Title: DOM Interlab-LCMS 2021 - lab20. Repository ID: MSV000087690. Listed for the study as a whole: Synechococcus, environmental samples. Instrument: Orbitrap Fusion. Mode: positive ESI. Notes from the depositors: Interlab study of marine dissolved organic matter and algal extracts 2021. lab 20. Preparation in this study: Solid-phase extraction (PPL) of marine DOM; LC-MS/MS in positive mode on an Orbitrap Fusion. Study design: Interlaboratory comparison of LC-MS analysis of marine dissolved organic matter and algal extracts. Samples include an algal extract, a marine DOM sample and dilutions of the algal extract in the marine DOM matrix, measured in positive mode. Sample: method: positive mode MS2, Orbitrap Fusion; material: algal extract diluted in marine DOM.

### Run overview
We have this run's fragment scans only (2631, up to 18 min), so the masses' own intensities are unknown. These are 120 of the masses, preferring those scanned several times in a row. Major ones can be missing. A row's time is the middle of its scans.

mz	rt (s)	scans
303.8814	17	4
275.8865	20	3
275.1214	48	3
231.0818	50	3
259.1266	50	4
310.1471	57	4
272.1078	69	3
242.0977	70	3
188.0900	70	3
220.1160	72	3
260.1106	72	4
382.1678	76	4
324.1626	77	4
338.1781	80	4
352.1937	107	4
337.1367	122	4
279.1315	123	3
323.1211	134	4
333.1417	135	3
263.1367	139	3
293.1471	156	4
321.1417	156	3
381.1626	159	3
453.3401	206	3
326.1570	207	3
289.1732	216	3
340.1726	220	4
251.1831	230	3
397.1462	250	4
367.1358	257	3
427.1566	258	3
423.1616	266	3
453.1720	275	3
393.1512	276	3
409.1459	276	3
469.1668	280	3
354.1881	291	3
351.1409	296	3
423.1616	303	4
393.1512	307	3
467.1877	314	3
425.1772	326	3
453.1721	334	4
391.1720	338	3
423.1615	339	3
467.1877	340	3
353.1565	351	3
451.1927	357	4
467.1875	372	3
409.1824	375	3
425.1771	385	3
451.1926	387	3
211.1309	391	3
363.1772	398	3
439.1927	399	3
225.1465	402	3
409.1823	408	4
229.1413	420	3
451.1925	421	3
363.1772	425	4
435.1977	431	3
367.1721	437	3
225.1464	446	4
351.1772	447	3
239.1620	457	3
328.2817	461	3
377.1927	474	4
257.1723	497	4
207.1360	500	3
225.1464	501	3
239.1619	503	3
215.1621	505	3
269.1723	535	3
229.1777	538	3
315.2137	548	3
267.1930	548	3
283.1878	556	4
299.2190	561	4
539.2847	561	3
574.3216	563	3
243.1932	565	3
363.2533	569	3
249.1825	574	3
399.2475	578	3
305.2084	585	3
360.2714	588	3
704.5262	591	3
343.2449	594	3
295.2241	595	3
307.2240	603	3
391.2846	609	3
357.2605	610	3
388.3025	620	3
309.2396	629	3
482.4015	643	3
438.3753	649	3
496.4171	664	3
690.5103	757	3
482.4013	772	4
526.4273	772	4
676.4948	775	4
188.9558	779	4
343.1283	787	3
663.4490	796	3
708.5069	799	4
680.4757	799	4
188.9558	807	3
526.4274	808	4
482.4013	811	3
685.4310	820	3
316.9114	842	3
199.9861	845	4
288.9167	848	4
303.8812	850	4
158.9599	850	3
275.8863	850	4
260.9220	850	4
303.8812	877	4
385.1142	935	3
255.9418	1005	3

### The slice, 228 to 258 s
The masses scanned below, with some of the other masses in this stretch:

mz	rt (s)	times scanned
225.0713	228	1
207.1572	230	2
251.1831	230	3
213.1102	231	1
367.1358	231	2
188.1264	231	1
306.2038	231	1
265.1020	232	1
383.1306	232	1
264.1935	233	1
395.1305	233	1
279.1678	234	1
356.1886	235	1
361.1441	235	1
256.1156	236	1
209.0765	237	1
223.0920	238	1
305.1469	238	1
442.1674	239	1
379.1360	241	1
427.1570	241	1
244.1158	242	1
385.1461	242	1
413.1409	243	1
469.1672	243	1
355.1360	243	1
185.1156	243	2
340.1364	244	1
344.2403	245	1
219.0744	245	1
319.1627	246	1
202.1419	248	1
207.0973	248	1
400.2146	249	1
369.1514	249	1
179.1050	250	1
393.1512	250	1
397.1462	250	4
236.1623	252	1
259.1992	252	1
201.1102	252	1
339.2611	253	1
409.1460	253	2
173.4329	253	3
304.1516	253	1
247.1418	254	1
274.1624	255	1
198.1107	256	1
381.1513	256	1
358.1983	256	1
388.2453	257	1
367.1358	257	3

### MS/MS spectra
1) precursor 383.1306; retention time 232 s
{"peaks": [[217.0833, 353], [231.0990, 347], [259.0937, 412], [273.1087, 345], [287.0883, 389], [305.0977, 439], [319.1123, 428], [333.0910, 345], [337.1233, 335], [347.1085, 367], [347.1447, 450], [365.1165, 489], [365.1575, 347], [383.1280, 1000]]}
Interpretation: C18H23O9+; most likely C18H22O9 as [M+H]+. No structure assigned. (p = 0.88).
Peak formulas, by exact mass: m/z 217.0833 C13H13O3+ | m/z 231.0990 C14H15O3+ | m/z 259.0937 C15H15O4+ | m/z 273.1087 C16H17O4+ | m/z 287.0883 C16H15O5+ | m/z 347.1085 C18H19O7+ | m/z 383.1280 C18H23O9+ (precursor)

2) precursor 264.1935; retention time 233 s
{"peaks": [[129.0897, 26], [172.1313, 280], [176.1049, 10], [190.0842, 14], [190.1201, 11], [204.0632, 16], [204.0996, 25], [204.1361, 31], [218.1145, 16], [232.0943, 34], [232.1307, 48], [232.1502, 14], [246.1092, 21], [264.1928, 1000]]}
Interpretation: C16H26NO2+; most likely C16H25NO2 as [M+H]+. No structure assigned. (p = 0.71).
Peak formulas, by exact mass: m/z 129.0897 C7H13O2+ | m/z 172.1313 C9H18NO2+ | m/z 204.1361 C13H18NO+ | m/z 264.1928 C16H26NO2+ (precursor)

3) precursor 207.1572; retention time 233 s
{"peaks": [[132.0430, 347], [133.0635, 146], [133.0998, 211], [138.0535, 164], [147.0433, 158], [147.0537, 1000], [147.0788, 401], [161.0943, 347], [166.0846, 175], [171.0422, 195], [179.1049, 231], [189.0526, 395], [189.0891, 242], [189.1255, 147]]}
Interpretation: Best ion formula, uncertain: C10H23O4+. This spectrum alone may not be enough to confirm it. Much of the strong signal is not assigned to this ion.

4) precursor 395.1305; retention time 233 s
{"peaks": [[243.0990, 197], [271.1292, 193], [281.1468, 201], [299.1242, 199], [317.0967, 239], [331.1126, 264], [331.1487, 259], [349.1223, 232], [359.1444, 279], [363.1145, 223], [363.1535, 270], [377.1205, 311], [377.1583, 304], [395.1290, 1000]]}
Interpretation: Best ion formula, uncertain: C19H23O9+. Another ion of the same compound would help confirm this.

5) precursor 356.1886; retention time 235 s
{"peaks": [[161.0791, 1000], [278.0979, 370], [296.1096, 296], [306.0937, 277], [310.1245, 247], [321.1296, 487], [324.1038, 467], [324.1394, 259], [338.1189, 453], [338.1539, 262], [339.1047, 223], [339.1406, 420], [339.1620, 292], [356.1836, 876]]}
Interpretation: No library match. No confident formula. Neutral losses: NH3 to 339.1620. By mass alone: 161.0791 C7H13O4+.

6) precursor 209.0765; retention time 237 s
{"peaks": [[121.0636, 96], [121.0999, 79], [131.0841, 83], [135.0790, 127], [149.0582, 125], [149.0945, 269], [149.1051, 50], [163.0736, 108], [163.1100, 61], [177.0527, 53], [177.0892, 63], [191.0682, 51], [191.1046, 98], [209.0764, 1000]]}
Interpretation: Best ion formula, uncertain: C9H14NaO4+.

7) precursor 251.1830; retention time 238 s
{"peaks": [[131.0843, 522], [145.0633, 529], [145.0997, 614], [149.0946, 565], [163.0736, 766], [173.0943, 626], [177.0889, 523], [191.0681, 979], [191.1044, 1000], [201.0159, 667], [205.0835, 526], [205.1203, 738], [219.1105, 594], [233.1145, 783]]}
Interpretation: Best ion formula, uncertain: C12H27O5+. This spectrum alone may not be enough to confirm it. Much of the strong signal is not assigned to this ion.

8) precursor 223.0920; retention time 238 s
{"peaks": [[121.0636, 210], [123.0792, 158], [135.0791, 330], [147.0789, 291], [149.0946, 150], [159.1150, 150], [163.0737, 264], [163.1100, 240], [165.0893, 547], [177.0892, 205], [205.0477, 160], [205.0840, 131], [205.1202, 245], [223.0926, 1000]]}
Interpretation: C10H16NaO4+; most likely C10H16O4 as [M+Na]+. No structure assigned. A better scan would help confirm this. (p = 0.77).
Peak formulas, by exact mass: m/z 121.0636 C8H9O+ | m/z 123.0792 C8H11O+ | m/z 135.0791 C9H11O+ | m/z 147.0789 C10H11O+ | m/z 149.0946 C10H13O+ | m/z 163.0737 C10H11O2+ | m/z 165.0893 C10H13O2+ | m/z 223.0926 C10H16NaO4+ (precursor)

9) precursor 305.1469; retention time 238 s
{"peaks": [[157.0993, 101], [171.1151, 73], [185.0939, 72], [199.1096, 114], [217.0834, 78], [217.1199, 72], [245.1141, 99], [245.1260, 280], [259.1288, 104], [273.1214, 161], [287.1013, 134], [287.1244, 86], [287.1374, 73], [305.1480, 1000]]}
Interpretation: Best ion formula, uncertain: C16H21N2O4+. (p = 0.57).
Peak formulas, by exact mass: m/z 157.0993 C12H13+ | m/z 171.1151 C13H15+ | m/z 185.0939 C13H13O+ | m/z 199.1096 C14H15O+ | m/z 217.0834 C13H13O3+ | m/z 217.1199 C14H17O2+ | m/z 245.1141 C15H17O3+ | m/z 245.1260 C14H17N2O2+ | m/z 273.1214 C15H17N2O3+ | m/z 305.1480 C16H21N2O4+ (precursor)

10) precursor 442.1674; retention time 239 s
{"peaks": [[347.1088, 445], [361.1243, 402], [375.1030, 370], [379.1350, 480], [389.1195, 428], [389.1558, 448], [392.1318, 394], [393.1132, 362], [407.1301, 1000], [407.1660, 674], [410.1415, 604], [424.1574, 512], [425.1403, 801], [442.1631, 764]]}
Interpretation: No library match. No confident formula. Neutral losses: NH3 to 425.1403, H2O to 424.1574, CH4O to 410.1415, H2O + NH3 to 407.1301.

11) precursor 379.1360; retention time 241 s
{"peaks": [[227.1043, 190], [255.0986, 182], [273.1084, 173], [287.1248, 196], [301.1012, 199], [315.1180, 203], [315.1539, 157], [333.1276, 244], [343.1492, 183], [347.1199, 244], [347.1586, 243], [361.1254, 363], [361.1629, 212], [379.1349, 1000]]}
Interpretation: Ion formula C19H23O8+; adduct and structure open. (p = 0.93).
Peak formulas, by exact mass: m/z 227.1043 C15H15O2+ | m/z 255.0986 C16H15O3+ | m/z 273.1084 C16H17O4+ | m/z 287.1248 C17H19O4+ | m/z 361.1254 C19H21O7+ | m/z 379.1349 C19H23O8+ (precursor)

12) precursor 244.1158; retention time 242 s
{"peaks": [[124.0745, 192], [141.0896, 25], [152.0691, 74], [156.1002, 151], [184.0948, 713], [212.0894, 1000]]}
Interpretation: C11H18NO5+; most likely C11H17NO5 as [M+H]+. No structure assigned. (p = 0.97). Class: Carboxylic acids and derivatives.
Peak formulas, by exact mass: m/z 124.0745 C7H10NO+ | m/z 152.0691 C8H10NO2+ | m/z 156.1002 C8H14NO2+ | m/z 184.0948 C9H14NO3+ | m/z 212.0894 C10H14NO4+

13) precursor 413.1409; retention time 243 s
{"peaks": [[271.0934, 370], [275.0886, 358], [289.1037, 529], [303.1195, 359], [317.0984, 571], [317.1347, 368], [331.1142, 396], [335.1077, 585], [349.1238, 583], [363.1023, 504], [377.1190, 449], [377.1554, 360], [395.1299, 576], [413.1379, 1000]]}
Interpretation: C19H25O10+; most likely C19H24O10 as [M+H]+. No structure assigned. (p = 0.89).
Peak formulas, by exact mass: m/z 271.0934 C16H15O4+ | m/z 275.0886 C15H15O5+ | m/z 289.1037 C16H17O5+ | m/z 303.1195 C17H19O5+ | m/z 317.0984 C17H17O6+ | m/z 317.1347 C18H21O5+ | m/z 331.1142 C18H19O6+ | m/z 349.1238 C18H21O7+ | m/z 377.1190 C19H21O8+ | m/z 395.1299 C19H23O9+ | m/z 413.1379 C19H25O10+ (precursor)

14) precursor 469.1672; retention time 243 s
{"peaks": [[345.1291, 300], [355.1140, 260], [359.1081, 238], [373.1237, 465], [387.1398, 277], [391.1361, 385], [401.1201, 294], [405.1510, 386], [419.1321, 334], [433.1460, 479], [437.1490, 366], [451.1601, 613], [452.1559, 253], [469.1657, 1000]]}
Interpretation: Best ion formula, uncertain: C22H29O11+.

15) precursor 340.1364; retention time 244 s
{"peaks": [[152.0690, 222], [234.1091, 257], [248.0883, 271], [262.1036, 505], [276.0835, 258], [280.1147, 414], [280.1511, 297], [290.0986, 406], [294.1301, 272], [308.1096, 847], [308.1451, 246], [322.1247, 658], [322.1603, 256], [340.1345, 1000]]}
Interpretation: C16H22NO7+; most likely C16H21NO7 as [M+H]+. No structure assigned. (p = 0.70).
Peak formulas, by exact mass: m/z 152.0690 C8H10NO2+ | m/z 234.1091 C13H16NO3+ | m/z 248.0883 C13H14NO4+ | m/z 262.1036 C14H16NO4+ | m/z 276.0835 C14H14NO5+ | m/z 280.1147 C14H18NO5+ | m/z 290.0986 C15H16NO5+ | m/z 294.1301 C15H20NO5+ | m/z 308.1096 C15H18NO6+ | m/z 322.1247 C16H20NO6+ | m/z 340.1345 C16H22NO7+ (precursor)

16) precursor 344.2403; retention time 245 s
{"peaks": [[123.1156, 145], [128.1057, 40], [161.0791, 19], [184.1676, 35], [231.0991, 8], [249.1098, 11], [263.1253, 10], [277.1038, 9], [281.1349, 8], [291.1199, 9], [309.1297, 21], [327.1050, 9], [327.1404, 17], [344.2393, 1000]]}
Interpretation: Best ion formula, uncertain: C18H34NO5+. (p = 0.54).
Peak formulas, by exact mass: m/z 123.1156 C9H15+ | m/z 128.1057 C7H14NO+ | m/z 161.0791 C7H13O4+ | m/z 184.1676 C11H22NO+ | m/z 344.2393 C18H34NO5+ (precursor)

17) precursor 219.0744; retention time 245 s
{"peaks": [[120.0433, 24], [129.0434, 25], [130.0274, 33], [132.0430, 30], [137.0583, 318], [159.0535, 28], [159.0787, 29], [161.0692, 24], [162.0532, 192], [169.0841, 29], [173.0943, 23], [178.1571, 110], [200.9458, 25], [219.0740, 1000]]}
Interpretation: C11H11N2O3+; most likely C11H10N2O3 as [M+H]+. No structure assigned. (p = 0.72).
Chance of each structure for C11H10N2O3 [M+H]+: 0.16 COC(=O)Cn1cnc2ccccc2c1=O | 0.84 none of these
Peak formulas, by exact mass: m/z 120.0433 C7H6NO+ | m/z 129.0434 C8H5N2+ | m/z 132.0430 C8H6NO+ | m/z 137.0583 C8H9O2+ | m/z 159.0535 C9H7N2O+ | m/z 161.0692 C9H9N2O+ | m/z 162.0532 C9H8NO2+ | m/z 219.0740 C11H11N2O3+ (precursor)

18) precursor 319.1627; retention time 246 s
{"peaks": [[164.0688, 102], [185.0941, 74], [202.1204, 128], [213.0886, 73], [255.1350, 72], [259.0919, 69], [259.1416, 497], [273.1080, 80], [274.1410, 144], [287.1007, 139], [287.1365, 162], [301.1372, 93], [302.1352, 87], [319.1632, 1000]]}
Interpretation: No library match. Tentative formulas, best first: C17H23N2O4+ 0.67. Under C17H23N2O4+: assigned ions: 302.1352 C17H20NO4+, 287.1365 C16H19N2O3+, 274.1410 C16H20NO3+, 259.1416 C15H19N2O2+, 213.0886 C14H13O2+, 202.1204 C13H16NO+, 185.0941 C13H13O+, 164.0688 C9H10NO2+. Neutral losses: NH3 to 302.1352, CH4O to 287.1365, CH3NO to 274.1410, C2H4O2 to 259.1416.

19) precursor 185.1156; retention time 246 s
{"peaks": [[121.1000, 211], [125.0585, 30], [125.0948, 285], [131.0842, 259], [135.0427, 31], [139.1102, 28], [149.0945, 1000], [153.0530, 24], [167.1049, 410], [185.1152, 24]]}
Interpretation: Ion formula C10H17O3+; adduct and structure open. (p = 1.00).
Peak formulas, by exact mass: m/z 121.1000 C9H13+ | m/z 125.0948 C8H13O+ | m/z 131.0842 C10H11+ | m/z 149.0945 C10H13O+ | m/z 167.1049 C10H15O2+ | m/z 185.1152 C10H17O3+ (precursor)

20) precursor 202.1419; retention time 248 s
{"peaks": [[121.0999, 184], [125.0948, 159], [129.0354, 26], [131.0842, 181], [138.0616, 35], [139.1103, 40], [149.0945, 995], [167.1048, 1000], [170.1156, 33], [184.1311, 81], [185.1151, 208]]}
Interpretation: C10H20NO3+; most likely C10H16O3 as [M+NH4]+. No structure assigned. (p = 0.95). Class: Lactones.
Chance of each structure for C10H16O3 [M+NH4]+: 0.17 CC(=O)CCCCC1CCC(=O)O1 (in silico) | 0.03 CC(=O)CCC1CC(=O)OC1(C)C | 0.03 6,6-dimethyl-5-(2-oxopropyl)oxan-2-one, CC(=O)CC1CCC(=O)OC1(C)C | 0.77 none of these
Peak formulas, by exact mass: m/z 121.0999 C9H13+ | m/z 125.0948 C8H13O+ | m/z 131.0842 C10H11+ | m/z 149.0945 C10H13O+ | m/z 167.1048 C10H15O2+ | m/z 184.1311 C10H18NO2+ | m/z 185.1151 C10H17O3+

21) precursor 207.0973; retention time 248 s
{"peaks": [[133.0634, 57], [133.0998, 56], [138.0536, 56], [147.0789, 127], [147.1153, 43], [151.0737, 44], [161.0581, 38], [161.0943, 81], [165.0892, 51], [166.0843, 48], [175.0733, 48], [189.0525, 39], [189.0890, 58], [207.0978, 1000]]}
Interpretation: Appears at about the same time as scan 20, and the two masses fit one molecule, C10H16O3, as [M+NH4]+ there and [M+Na]+ here. So this ion is probably C10H16NaO3+.

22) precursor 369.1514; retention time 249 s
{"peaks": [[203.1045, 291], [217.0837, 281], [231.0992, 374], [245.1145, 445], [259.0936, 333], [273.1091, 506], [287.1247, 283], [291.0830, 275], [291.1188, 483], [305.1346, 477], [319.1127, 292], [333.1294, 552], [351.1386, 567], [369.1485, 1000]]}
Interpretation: C18H25O8+; most likely C18H24O8 as [M+H]+. No structure assigned. (p = 0.90).
Peak formulas, by exact mass: m/z 203.1045 C13H15O2+ | m/z 217.0837 C13H13O3+ | m/z 231.0992 C14H15O3+ | m/z 245.1145 C15H17O3+ | m/z 259.0936 C15H15O4+ | m/z 273.1091 C16H17O4+ | m/z 287.1247 C17H19O4+ | m/z 291.0830 C15H15O6+ | m/z 291.1188 C16H19O5+ | m/z 305.1346 C17H21O5+ | m/z 333.1294 C18H21O6+ | m/z 369.1485 C18H25O8+ (precursor)

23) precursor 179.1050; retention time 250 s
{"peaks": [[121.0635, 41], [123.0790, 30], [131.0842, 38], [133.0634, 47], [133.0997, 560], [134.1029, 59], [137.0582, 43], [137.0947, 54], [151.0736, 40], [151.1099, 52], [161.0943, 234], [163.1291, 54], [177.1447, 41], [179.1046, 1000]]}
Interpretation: Ion formula C11H15O2+; adduct and structure open. (p = 1.00).
Peak formulas, by exact mass: m/z 121.0635 C8H9O+ | m/z 123.0790 C8H11O+ | m/z 131.0842 C10H11+ | m/z 133.0634 C9H9O+ | m/z 133.0997 C10H13+ | m/z 137.0582 C8H9O2+ | m/z 137.0947 C9H13O+ | m/z 151.0736 C9H11O2+ | m/z 151.1099 C10H15O+ | m/z 161.0943 C11H13O+ | m/z 179.1046 C11H15O2+ (precursor)

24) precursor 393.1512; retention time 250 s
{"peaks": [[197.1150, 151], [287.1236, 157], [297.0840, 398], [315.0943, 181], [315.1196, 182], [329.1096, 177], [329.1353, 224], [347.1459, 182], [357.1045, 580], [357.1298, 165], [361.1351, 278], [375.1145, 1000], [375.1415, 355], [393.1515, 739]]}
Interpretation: C20H25O8+; most likely C20H24O8 as [M+H]+. No structure assigned.

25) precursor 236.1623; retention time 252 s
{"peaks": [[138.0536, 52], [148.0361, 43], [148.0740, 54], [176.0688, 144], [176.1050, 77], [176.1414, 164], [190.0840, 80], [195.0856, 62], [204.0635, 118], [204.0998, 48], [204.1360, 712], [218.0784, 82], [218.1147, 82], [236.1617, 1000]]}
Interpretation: Ion formula C14H22NO2+; adduct and structure open. (p = 0.99).
Peak formulas, by exact mass: m/z 138.0536 C7H8NO2+ | m/z 148.0740 C9H10NO+ | m/z 176.1050 C11H14NO+ | m/z 176.1414 C12H18N+ | m/z 204.1360 C13H18NO+ | m/z 236.1617 C14H22NO2+ (precursor)

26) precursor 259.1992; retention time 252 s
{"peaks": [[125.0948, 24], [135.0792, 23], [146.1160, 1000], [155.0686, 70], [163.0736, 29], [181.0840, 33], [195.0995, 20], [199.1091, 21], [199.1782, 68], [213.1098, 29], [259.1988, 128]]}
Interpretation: C13H27N2O3+; most likely C13H26N2O3 as [M+H]+. No structure assigned. (p = 0.99). Class: Carboxylic acids and derivatives.
Peak formulas, by exact mass: m/z 146.1160 C7H16NO2+ | m/z 199.1782 C11H23N2O+ | m/z 259.1988 C13H27N2O3+ (precursor)

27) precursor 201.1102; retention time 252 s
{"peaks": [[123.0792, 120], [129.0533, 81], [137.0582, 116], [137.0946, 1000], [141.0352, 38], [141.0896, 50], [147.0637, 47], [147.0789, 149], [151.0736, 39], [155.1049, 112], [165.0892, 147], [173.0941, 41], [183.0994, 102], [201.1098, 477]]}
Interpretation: Ion formula C10H17O4+; adduct and structure open. (p = 1.00).
Peak formulas, by exact mass: m/z 123.0792 C8H11O+ | m/z 129.0533 C6H9O3+ | m/z 137.0582 C8H9O2+ | m/z 137.0946 C9H13O+ | m/z 141.0896 C8H13O2+ | m/z 147.0637 C6H11O4+ | m/z 147.0789 C10H11O+ | m/z 155.1049 C9H15O2+ | m/z 165.0892 C10H13O2+ | m/z 183.0994 C10H15O3+ | m/z 201.1098 C10H17O4+ (precursor)

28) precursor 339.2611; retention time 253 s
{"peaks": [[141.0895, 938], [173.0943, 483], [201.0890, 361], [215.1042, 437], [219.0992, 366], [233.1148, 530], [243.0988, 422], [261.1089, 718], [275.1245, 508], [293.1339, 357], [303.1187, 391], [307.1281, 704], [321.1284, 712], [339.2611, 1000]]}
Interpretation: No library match. No confident formula. By mass alone: 141.0895 C8H13O2+.

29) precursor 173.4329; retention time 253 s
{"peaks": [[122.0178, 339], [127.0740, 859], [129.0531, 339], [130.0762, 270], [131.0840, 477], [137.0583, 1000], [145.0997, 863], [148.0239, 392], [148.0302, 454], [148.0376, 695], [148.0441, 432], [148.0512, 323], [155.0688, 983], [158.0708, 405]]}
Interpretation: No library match. No confident formula.

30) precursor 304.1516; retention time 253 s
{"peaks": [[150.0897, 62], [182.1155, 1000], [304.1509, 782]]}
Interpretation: [M+H]+ of C17H21NO4, probably Cocaine, COC(=O)C1C(OC(=O)c2ccccc2)CC2CCC1N2C. (p = 0.88). Class: Benzene and substituted derivatives.
Chance of each structure for C17H21NO4 [M+H]+: 0.88 Cocaine, COC(=O)C1C(OC(=O)c2ccccc2)CC2CCC1N2C | 0.12 none of these
Peak formulas, by exact mass: m/z 150.0897 C9H12NO+ | m/z 182.1155 C10H16NO2+ from *C1CC2CCC(C1C(=O)OC)N2C | m/z 304.1509 C17H22NO4+ (precursor)

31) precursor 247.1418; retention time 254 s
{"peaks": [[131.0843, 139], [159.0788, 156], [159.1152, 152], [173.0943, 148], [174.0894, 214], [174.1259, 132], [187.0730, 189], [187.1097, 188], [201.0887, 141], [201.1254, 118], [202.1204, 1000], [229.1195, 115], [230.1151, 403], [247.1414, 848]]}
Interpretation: Ion formula C14H19N2O2+; adduct and structure open. (p = 1.00).
Peak formulas, by exact mass: m/z 131.0843 C10H11+ | m/z 159.0788 C11H11O+ | m/z 159.1152 C12H15+ | m/z 173.0943 C12H13O+ | m/z 174.0894 C11H12NO+ | m/z 174.1259 C12H16N+ | m/z 187.0730 C12H11O2+ | m/z 187.1097 C13H15O+ | m/z 201.0887 C13H13O2+ | m/z 202.1204 C13H16NO+ | m/z 230.1151 C14H16NO2+ | m/z 247.1414 C14H19N2O2+ (precursor)

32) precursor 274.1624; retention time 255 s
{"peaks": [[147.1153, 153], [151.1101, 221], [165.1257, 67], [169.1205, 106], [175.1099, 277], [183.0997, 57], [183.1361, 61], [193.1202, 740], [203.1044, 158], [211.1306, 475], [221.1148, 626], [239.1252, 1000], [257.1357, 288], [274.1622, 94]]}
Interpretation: Ion formula C13H24NO5+; adduct and structure open. (p = 1.00).
Peak formulas, by exact mass: m/z 147.1153 C11H15+ | m/z 151.1101 C10H15O+ | m/z 165.1257 C11H17O+ | m/z 169.1205 C10H17O2+ | m/z 175.1099 C12H15O+ | m/z 183.0997 C10H15O3+ | m/z 183.1361 C11H19O2+ | m/z 193.1202 C12H17O2+ | m/z 203.1044 C13H15O2+ | m/z 211.1306 C12H19O3+ | m/z 221.1148 C13H17O3+ | m/z 239.1252 C13H19O4+ | m/z 257.1357 C13H21O5+ | m/z 274.1622 C13H24NO5+ (precursor)

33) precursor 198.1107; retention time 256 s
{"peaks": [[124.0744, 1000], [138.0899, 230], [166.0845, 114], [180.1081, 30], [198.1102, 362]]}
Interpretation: C10H16NO3+; most likely C10H15NO3 as [M+H]+. No structure assigned. (p = 0.73).
Peak formulas, by exact mass: m/z 124.0744 C7H10NO+ | m/z 138.0899 C8H12NO+ | m/z 166.0845 C9H12NO2+ | m/z 198.1102 C10H16NO3+ (precursor)

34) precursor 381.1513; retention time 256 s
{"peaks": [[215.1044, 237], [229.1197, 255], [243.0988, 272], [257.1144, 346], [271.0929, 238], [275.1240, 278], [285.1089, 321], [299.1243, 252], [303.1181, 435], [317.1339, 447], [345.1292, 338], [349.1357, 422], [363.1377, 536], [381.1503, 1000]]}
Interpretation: C19H25O8+; most likely C19H24O8 as [M+H]+. No structure assigned. (p = 0.88).
Peak formulas, by exact mass: m/z 215.1044 C14H15O2+ | m/z 229.1197 C15H17O2+ | m/z 243.0988 C15H15O3+ | m/z 257.1144 C16H17O3+ | m/z 271.0929 C16H15O4+ | m/z 275.1240 C16H19O4+ | m/z 285.1089 C17H17O4+ | m/z 299.1243 C18H19O4+ | m/z 345.1292 C19H21O6+ | m/z 381.1503 C19H25O8+ (precursor)

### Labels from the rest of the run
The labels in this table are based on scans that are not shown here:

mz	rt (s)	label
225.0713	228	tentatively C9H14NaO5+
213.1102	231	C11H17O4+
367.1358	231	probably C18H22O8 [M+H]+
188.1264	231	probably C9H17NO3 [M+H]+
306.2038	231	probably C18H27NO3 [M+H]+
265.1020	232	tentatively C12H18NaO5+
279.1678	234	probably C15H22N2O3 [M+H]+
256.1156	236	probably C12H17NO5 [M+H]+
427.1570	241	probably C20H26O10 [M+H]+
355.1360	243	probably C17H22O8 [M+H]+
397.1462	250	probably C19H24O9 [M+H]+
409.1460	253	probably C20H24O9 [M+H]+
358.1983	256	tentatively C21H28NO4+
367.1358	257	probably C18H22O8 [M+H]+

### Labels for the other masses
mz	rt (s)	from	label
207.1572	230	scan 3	tentatively C10H23O4+ (the spectrum may be mixed)
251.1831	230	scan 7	tentatively C12H27O5+ (the spectrum may be mixed)
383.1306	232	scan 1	probably C18H22O9 [M+H]+
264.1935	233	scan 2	probably C16H25NO2 [M+H]+
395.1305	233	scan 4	tentatively C19H23O9+
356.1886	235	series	probably a PEG-type polymer or detergent, one of a series 44.026 Da apart in neutral mass
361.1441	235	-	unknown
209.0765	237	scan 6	tentatively C9H14NaO4+
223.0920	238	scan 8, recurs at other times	probably C10H16O4 [M+Na]+ (perhaps background, or a peak's tail)
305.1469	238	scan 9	tentatively C16H21N2O4+
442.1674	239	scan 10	unknown
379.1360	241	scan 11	C19H23O8+
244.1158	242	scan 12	probably C11H17NO5 [M+H]+
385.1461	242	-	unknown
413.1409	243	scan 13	probably C19H24O10 [M+H]+
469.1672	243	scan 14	tentatively C22H29O11+
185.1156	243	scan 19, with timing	probably [M+H]+ of the molecule that gives 202.1419 (C10H16O3)
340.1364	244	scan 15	probably C16H21NO7 [M+H]+
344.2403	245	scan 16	tentatively C18H34NO5+
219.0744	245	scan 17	probably C11H10N2O3 [M+H]+
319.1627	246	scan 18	unknown
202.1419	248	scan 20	probably C10H16O3 [M+NH4]+
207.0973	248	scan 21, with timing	probably [M+Na]+ of the molecule that gives 202.1419 (C10H16O3)
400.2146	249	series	probably a PEG-type polymer or detergent, one of a series 44.026 Da apart in neutral mass
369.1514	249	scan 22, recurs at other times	probably C18H24O8 [M+H]+ (perhaps background, or a peak's tail)
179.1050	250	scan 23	C11H15O2+
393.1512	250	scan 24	probably C20H24O8 [M+H]+
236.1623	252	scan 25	C14H22NO2+
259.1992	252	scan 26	probably C13H26N2O3 [M+H]+
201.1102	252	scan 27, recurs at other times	C10H17O4+ (perhaps background, or a peak's tail)
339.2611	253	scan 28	unknown
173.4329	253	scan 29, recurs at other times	unknown (perhaps background, or a peak's tail)
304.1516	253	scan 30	likely Cocaine, C17H21NO4 [M+H]+
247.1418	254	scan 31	C14H19N2O2+
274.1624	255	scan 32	C13H24NO5+
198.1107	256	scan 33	probably C10H15NO3 [M+H]+
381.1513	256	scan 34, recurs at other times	probably C19H24O8 [M+H]+ (perhaps background, or a peak's tail)
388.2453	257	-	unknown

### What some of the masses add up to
- At 248 s, 3 masses probably come from one molecule, C10H16O3: 202.1419 [M+NH4]+, 185.1156 [M+H]+ and 207.0973 [M+Na]+.